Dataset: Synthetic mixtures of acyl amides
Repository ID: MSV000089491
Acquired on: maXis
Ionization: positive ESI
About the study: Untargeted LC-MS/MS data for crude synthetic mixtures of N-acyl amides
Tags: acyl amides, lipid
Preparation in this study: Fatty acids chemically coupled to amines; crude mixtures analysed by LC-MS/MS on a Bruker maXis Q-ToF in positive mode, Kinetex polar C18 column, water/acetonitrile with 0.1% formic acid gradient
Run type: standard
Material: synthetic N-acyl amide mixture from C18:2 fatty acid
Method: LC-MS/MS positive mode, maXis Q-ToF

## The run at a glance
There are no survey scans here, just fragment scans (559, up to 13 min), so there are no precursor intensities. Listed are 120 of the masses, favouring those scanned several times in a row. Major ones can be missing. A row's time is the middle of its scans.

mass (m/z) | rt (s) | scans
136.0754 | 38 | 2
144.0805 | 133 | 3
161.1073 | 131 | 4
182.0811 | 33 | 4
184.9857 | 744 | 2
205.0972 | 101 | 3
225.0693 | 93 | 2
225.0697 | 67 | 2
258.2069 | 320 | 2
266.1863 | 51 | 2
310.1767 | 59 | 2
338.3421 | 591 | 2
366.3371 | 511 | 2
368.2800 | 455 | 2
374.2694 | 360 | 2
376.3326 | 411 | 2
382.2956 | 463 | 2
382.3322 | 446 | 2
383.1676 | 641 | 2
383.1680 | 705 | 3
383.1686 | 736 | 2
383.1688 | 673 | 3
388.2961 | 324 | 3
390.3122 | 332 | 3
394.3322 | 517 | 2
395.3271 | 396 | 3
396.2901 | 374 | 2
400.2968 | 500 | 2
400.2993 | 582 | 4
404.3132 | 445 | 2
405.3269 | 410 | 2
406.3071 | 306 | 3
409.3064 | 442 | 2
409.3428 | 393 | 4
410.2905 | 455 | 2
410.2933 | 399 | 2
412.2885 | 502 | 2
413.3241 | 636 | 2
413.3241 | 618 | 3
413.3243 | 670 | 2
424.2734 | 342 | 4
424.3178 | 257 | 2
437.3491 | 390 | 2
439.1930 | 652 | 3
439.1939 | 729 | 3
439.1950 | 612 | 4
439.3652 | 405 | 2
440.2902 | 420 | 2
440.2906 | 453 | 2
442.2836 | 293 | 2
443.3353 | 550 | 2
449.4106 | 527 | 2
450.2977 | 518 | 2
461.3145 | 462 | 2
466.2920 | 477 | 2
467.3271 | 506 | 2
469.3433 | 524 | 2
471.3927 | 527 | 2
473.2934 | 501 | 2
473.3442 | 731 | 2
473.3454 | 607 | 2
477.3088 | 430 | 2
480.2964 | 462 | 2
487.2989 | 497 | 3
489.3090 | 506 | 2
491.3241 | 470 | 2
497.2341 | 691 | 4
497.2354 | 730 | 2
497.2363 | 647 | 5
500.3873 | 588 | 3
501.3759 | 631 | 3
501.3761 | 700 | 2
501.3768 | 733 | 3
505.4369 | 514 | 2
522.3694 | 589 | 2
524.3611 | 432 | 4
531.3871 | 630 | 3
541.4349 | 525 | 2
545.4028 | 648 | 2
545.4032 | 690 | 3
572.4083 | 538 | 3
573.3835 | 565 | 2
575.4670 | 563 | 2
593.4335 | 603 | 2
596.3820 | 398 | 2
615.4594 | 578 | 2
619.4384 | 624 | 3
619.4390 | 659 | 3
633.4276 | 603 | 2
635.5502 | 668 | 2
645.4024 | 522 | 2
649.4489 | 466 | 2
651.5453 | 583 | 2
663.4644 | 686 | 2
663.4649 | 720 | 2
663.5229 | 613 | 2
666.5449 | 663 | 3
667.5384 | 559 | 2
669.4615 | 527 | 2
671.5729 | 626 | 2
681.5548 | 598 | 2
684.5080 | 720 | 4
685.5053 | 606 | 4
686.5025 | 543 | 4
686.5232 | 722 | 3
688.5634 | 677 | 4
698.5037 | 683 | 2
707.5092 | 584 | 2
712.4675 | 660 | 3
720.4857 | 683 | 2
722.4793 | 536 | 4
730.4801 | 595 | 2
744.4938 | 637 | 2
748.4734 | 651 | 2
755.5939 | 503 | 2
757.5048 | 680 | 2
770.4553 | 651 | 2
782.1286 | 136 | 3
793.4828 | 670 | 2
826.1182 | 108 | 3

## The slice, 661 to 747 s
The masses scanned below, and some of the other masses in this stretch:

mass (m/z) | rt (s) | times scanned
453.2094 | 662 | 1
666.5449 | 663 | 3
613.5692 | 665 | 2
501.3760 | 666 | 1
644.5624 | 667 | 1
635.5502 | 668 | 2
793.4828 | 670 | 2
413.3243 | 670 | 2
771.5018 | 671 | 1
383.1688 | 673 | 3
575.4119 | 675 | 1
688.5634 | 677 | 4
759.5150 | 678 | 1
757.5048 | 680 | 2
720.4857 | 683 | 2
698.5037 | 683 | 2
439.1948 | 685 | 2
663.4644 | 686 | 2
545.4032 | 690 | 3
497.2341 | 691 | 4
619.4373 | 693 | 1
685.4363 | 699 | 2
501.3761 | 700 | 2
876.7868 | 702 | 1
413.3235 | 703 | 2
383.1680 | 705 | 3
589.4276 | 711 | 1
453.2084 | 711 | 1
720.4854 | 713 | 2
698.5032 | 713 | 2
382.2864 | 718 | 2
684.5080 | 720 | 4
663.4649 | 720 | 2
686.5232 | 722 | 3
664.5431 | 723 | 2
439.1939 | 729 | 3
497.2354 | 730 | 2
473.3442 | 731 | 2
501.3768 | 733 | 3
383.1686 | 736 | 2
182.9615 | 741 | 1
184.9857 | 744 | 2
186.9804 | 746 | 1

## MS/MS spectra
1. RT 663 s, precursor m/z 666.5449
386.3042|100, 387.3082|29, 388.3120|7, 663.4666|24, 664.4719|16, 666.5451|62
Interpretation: Tentative composition C41H73NNaO4+. This ion alone may not settle the call. Confidence 0.74.
Assigned peaks: 386.3042 C25H40NO2+ | 666.5451 C41H73NNaO4+ precursor

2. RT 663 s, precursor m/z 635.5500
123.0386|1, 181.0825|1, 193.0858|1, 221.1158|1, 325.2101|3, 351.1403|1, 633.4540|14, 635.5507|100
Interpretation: The ion is C40H72N2NaO2+. This ion alone may not settle the call.

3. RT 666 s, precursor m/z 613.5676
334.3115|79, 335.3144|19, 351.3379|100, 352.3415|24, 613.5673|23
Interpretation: C40H73N2O2+; most likely C40H72N2O2 as [M+H]+. No structure assigned.

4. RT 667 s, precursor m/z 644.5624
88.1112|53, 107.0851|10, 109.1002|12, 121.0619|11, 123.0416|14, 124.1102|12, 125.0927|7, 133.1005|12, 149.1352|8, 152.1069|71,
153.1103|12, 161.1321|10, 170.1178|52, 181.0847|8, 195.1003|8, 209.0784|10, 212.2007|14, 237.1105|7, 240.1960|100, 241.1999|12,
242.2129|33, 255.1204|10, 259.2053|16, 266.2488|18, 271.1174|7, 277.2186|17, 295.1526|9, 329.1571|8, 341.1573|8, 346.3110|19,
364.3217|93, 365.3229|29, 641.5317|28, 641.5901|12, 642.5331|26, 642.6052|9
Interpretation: Tentative composition C41H74NO4+. Confidence 0.78.
Assigned peaks: 107.0851 C8H11+ | 109.1002 C8H13+ | 133.1005 C10H13+ | 152.1069 C9H14NO+ | 161.1321 C12H17+ | 170.1178 C9H16NO2+ | 181.0847 C10H13O3+ | 212.2007 C13H26NO+ | 240.1960 C14H26NO2+ | 259.2053 C18H27O+ | 346.3110 C23H40NO+ | 364.3217 C23H42NO2+

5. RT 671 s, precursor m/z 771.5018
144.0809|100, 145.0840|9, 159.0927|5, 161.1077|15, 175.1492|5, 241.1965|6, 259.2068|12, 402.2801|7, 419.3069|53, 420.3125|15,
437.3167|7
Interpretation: Low-mass fragments fit 161.1077 C10H13N2+, 144.0809 C10H10N+. Formula: undetermined. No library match.

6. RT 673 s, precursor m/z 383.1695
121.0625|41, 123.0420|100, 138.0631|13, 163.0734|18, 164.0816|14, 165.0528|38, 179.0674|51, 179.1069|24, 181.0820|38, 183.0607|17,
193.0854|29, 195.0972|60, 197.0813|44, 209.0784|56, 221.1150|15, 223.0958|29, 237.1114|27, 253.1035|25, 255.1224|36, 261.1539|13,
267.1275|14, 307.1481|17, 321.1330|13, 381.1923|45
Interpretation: C17H28NaO8+; most likely C17H28O8 as [M+Na]+. No structure assigned. Confidence 0.86.
Assigned peaks: 121.0625 C6H10NaO+ | 123.0420 C5H8NaO2+ | 163.0734 C8H12NaO2+ | 165.0528 C7H10NaO3+ | 179.0674 C8H12NaO3+ | 179.1069 C11H15O2+ | 193.0854 C11H13O3+ | 197.0813 C10H13O4+ | 209.0784 C9H14NaO4+ | 221.1150 C11H18NaO3+ | 223.0958 C12H15O4+ | 237.1114 C13H17O4+ | 253.1035 C11H18NaO5+ | 255.1224 C13H19O5+

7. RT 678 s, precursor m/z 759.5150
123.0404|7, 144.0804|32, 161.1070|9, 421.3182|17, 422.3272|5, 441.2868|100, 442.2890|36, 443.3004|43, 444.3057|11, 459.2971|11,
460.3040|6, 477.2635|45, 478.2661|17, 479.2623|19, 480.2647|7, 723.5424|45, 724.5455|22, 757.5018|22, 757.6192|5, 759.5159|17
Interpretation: Low-mass fragments fit 161.1070 C10H13N2+, 144.0804 C10H10N+. Formula: undetermined. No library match.

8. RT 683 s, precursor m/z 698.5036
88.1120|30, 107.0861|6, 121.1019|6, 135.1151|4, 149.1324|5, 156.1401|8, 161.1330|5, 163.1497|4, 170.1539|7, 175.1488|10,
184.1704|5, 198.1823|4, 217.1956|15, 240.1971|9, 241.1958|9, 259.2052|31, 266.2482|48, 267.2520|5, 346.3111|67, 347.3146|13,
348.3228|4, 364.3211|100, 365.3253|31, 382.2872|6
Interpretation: Low-mass fragments fit 170.1539 C10H20NO+, 161.1330 C12H17+, 88.1120 C5H14N+. Formula: undetermined. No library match.

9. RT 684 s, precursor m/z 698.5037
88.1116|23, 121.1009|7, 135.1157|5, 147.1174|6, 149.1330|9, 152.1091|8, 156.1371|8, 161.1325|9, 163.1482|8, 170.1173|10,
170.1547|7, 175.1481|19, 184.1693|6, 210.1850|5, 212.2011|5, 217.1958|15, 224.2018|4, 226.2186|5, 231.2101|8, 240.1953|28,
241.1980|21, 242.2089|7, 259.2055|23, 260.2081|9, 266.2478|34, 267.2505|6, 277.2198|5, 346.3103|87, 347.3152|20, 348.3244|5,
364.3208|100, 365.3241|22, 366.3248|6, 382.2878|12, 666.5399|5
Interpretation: Low-mass fragments fit 170.1173 C9H16NO2+, 163.1482 C12H19+, 161.1325 C12H17+, 121.1009 C9H13+, 88.1116 C5H14N+. Formula: undetermined. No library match.

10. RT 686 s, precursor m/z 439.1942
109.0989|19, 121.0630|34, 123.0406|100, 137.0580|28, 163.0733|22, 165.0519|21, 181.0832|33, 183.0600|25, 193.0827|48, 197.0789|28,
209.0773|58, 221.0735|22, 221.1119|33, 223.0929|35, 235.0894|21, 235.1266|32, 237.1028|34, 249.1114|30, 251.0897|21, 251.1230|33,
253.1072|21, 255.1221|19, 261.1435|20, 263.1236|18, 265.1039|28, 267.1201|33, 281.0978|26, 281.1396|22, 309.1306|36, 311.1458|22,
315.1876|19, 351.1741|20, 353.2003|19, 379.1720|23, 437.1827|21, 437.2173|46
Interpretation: Neutral losses: C2H4O2 to 379.1720. Formula: undetermined. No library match.

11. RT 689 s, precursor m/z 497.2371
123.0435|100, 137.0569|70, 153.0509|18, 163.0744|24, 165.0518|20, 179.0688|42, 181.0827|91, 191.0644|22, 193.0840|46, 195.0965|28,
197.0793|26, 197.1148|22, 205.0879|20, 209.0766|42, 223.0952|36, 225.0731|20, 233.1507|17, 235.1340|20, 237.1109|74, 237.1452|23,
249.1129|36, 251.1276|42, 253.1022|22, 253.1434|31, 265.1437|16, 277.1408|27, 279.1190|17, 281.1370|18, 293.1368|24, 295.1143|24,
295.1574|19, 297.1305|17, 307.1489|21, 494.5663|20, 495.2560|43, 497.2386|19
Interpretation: Tentative composition C23H38NaO10+. Confidence 0.67.
Assigned peaks: 123.0435 C7H7O2+ | 137.0569 C6H10NaO2+ | 163.0744 C10H11O2+ | 165.0518 C7H10NaO3+ | 181.0827 C8H14NaO3+ | 193.0840 C9H14NaO3+ | 197.1148 C9H18NaO3+ | 223.0952 C12H15O4+ | 225.0731 C9H14NaO5+ | 233.1507 C13H22NaO2+ | 237.1109 C13H17O4+ | 237.1452 C12H22NaO3+ | 249.1129 C14H17O4+ | 251.1276 C14H19O4+ | 253.1434 C14H21O4+ | 265.1437 C15H21O4+ | 277.1408 C14H22NaO4+ | 279.1190 C13H20NaO5+ | 281.1370 C15H21O5+ | 295.1143 C13H20NaO6+ | 297.1305 C13H22NaO6+ | 497.2386 C23H38NaO10+ precursor

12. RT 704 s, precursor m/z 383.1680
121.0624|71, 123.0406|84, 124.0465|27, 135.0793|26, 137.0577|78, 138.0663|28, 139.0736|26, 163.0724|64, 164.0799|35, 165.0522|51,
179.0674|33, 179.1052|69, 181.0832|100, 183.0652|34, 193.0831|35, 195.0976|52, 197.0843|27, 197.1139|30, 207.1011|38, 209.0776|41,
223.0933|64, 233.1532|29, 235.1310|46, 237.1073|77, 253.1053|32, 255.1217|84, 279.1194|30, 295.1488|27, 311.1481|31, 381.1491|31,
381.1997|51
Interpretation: Tentative composition C17H28NaO8+. Confidence 0.65.
Assigned peaks: 121.0624 C6H10NaO+ | 123.0406 C5H8NaO2+ | 135.0793 C9H11O+ | 137.0577 C6H10NaO2+ | 139.0736 C6H12NaO2+ | 163.0724 C8H12NaO2+ | 165.0522 C7H10NaO3+ | 179.0674 C8H12NaO3+ | 181.0832 C8H14NaO3+ | 183.0652 C9H11O4+ | 193.0831 C9H14NaO3+ | 197.1139 C9H18NaO3+ | 207.1011 C12H15O3+ | 209.0776 C9H14NaO4+ | 223.0933 C10H16NaO4+ | 233.1532 C15H21O2+ | 235.1310 C12H20NaO3+ | 253.1053 C11H18NaO5+ | 255.1217 C13H19O5+ | 279.1194 C13H20NaO5+ | 311.1481 C16H23O6+

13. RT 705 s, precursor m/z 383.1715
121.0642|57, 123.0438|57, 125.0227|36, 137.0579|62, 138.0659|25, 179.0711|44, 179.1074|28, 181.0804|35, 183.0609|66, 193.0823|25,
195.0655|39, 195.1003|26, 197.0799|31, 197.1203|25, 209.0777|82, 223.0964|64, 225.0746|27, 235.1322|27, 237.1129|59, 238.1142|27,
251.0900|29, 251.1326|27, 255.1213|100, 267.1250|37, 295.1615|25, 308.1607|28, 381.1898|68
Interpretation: Neutral losses: C6H10O4 to 237.1129. Low-mass fragments fit 138.0659 C6H8N3O+, 123.0438 C7H7O2+. Formula: undetermined. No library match.

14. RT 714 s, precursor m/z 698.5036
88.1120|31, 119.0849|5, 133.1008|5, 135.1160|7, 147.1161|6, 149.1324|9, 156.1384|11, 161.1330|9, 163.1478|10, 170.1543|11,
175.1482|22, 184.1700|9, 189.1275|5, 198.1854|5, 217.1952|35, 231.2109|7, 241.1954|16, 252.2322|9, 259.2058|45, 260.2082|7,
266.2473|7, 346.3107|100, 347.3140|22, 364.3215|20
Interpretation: Low-mass fragments fit 170.1543 C10H20NO+, 163.1478 C12H19+, 156.1384 C9H18NO+, 149.1324 C11H17+, 147.1161 C11H15+, 135.1160 C10H15+, 133.1008 C10H13+, 119.0849 C9H11+, 88.1120 C5H14N+. Formula: undetermined. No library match.

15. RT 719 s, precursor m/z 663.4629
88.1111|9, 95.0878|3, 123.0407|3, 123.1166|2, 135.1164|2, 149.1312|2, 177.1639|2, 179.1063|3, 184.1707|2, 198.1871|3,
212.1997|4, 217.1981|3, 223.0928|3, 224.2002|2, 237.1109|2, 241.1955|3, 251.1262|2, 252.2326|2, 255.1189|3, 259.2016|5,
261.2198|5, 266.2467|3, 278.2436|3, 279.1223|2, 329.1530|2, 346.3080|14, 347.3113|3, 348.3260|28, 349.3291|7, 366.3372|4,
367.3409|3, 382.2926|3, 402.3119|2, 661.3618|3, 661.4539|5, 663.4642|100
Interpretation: Low-mass fragments fit 135.1164 C10H15+, 123.1166 C9H15+. Formula: undetermined. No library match.

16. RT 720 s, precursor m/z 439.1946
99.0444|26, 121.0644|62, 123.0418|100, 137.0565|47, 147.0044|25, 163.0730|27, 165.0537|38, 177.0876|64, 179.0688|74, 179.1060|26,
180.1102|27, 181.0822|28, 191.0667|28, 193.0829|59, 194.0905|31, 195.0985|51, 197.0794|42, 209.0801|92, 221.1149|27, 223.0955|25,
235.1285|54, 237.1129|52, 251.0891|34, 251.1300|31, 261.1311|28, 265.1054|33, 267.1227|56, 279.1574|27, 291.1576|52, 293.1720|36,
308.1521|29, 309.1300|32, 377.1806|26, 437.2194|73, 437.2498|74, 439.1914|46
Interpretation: Low-mass fragments fit 121.0644 C8H9O+, 99.0444 C5H7O2+. Formula: undetermined. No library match.

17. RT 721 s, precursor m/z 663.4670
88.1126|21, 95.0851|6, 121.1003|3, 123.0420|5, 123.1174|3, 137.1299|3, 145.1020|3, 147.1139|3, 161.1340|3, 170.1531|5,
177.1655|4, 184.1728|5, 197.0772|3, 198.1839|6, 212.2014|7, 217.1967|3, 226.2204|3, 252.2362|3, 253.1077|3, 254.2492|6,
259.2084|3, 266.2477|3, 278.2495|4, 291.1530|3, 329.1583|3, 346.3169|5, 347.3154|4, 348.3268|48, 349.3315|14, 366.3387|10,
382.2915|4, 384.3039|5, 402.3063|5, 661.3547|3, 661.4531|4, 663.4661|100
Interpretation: Low-mass fragments fit 95.0851 C7H11+, 88.1126 C5H14N+. Formula: undetermined. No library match.

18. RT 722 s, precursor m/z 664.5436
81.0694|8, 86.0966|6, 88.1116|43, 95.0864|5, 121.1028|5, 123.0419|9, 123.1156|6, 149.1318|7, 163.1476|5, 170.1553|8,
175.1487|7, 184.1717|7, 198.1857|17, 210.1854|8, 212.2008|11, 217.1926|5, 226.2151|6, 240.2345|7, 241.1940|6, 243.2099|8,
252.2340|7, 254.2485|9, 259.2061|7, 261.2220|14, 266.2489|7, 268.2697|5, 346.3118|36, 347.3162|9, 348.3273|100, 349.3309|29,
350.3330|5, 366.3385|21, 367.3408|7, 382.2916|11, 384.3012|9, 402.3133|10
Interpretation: Low-mass fragments fit 149.1318 C11H17+, 88.1116 C5H14N+, 86.0966 C5H12N+, 81.0694 C6H9+. Formula: undetermined. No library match.

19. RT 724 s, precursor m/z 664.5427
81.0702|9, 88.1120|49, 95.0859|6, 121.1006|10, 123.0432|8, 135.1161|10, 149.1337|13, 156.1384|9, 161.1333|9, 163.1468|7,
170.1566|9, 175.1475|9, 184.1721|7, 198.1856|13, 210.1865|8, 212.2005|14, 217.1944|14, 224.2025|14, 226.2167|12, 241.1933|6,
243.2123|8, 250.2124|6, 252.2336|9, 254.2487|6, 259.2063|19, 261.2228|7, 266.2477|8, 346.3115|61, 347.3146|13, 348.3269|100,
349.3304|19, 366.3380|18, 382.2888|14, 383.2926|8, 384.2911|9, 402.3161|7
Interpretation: Low-mass fragments fit 156.1384 C9H18NO+, 135.1161 C10H15+, 121.1006 C9H13+, 95.0859 C7H11+, 88.1120 C5H14N+, 81.0702 C6H9+. Formula: undetermined. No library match.

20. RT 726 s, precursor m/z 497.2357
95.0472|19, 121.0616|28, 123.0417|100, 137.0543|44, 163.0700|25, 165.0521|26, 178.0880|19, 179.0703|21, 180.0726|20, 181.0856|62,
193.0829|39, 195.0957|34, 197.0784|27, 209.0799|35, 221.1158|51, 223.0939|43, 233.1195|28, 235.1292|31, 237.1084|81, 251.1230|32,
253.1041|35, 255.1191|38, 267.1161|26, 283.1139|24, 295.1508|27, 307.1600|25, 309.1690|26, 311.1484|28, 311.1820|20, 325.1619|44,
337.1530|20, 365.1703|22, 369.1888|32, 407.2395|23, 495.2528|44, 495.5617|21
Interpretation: Tentative composition C23H38NaO10+. Confidence 0.67.
Assigned peaks: 95.0472 C4H8NaO+ | 121.0616 C6H10NaO+ | 123.0417 C5H8NaO2+ | 165.0521 C7H10NaO3+ | 179.0703 C10H11O3+ | 181.0856 C10H13O3+ | 193.0829 C9H14NaO3+ | 197.0784 C8H14NaO4+ | 209.0799 C11H13O4+ | 223.0939 C10H16NaO4+ | 235.1292 C12H20NaO3+ | 237.1084 C11H18NaO4+ | 253.1041 C11H18NaO5+ | 255.1191 C11H20NaO5+ | 267.1161 C21H15+ | 283.1139 C12H20NaO6+ | 295.1508 C14H24NaO5+ | 309.1690 C17H25O5+ | 311.1484 C16H23O6+ | 311.1820 C15H28NaO5+ | 325.1619 C15H26NaO6+ | 407.2395 C21H36NaO6+ (C2H2O4 lost)

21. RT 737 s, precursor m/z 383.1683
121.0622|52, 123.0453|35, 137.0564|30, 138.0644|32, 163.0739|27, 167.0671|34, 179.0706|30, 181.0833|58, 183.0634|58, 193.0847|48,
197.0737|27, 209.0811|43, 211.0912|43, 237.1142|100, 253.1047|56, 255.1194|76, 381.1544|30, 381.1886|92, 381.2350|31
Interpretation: C17H28NaO8+; most likely C17H28O8 as [M+Na]+. No structure assigned. This scan alone may not settle the call. Confidence 0.83.
Assigned peaks: 121.0622 C6H10NaO+ | 137.0564 C6H10NaO2+ | 167.0671 C7H12NaO3+ | 179.0706 C10H11O3+ | 181.0833 C8H14NaO3+ | 183.0634 C7H12NaO4+ | 193.0847 C11H13O3+ | 209.0811 C11H13O4+ | 253.1047 C11H18NaO5+ | 255.1194 C11H20NaO5+

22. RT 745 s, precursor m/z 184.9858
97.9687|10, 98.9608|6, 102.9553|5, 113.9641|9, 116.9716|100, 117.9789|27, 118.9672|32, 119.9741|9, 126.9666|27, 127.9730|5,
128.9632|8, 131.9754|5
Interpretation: Reads as inorganic or metal-containing ion. Confidence 0.80.

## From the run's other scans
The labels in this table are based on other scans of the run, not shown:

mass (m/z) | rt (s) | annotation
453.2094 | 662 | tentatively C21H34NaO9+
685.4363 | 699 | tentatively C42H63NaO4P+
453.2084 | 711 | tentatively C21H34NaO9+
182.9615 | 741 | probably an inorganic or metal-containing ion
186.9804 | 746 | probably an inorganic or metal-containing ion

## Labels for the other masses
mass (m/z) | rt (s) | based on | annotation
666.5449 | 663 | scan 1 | tentatively C41H73NNaO4+
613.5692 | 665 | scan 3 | probably C40H72N2O2 [M+H]+
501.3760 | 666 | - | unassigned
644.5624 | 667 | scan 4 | tentatively C41H74NO4+
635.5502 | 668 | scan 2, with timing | probably [M+Na]+ of the molecule that gives 613.5692 (C40H72N2O2)
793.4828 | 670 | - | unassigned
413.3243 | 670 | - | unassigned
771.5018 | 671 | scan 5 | unassigned
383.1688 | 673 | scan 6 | probably C17H28O8 [M+Na]+
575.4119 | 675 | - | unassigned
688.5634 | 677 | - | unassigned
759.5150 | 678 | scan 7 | unassigned
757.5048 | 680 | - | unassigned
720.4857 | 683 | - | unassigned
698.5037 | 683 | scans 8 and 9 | unassigned
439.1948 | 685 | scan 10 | unassigned
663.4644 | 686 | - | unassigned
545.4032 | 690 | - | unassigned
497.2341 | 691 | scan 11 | tentatively C23H38NaO10+
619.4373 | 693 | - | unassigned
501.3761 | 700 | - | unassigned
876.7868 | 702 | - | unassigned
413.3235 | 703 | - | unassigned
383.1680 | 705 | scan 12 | tentatively C17H28NaO8+
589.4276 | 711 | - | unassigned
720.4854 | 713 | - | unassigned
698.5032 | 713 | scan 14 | unassigned
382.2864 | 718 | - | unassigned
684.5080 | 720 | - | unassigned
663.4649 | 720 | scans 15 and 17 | unassigned
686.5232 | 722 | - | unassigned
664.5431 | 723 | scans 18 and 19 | unassigned
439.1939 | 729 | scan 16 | unassigned
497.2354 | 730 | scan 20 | tentatively C23H38NaO10+
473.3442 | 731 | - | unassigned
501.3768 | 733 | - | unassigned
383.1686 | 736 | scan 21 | probably C17H28O8 [M+Na]+
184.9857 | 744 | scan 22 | probably an inorganic or metal-containing ion

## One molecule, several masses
- At 665 s, 2 masses probably come from one molecule, C40H72N2O2: 613.5692 [M+H]+ and 635.5502 [M+Na]+.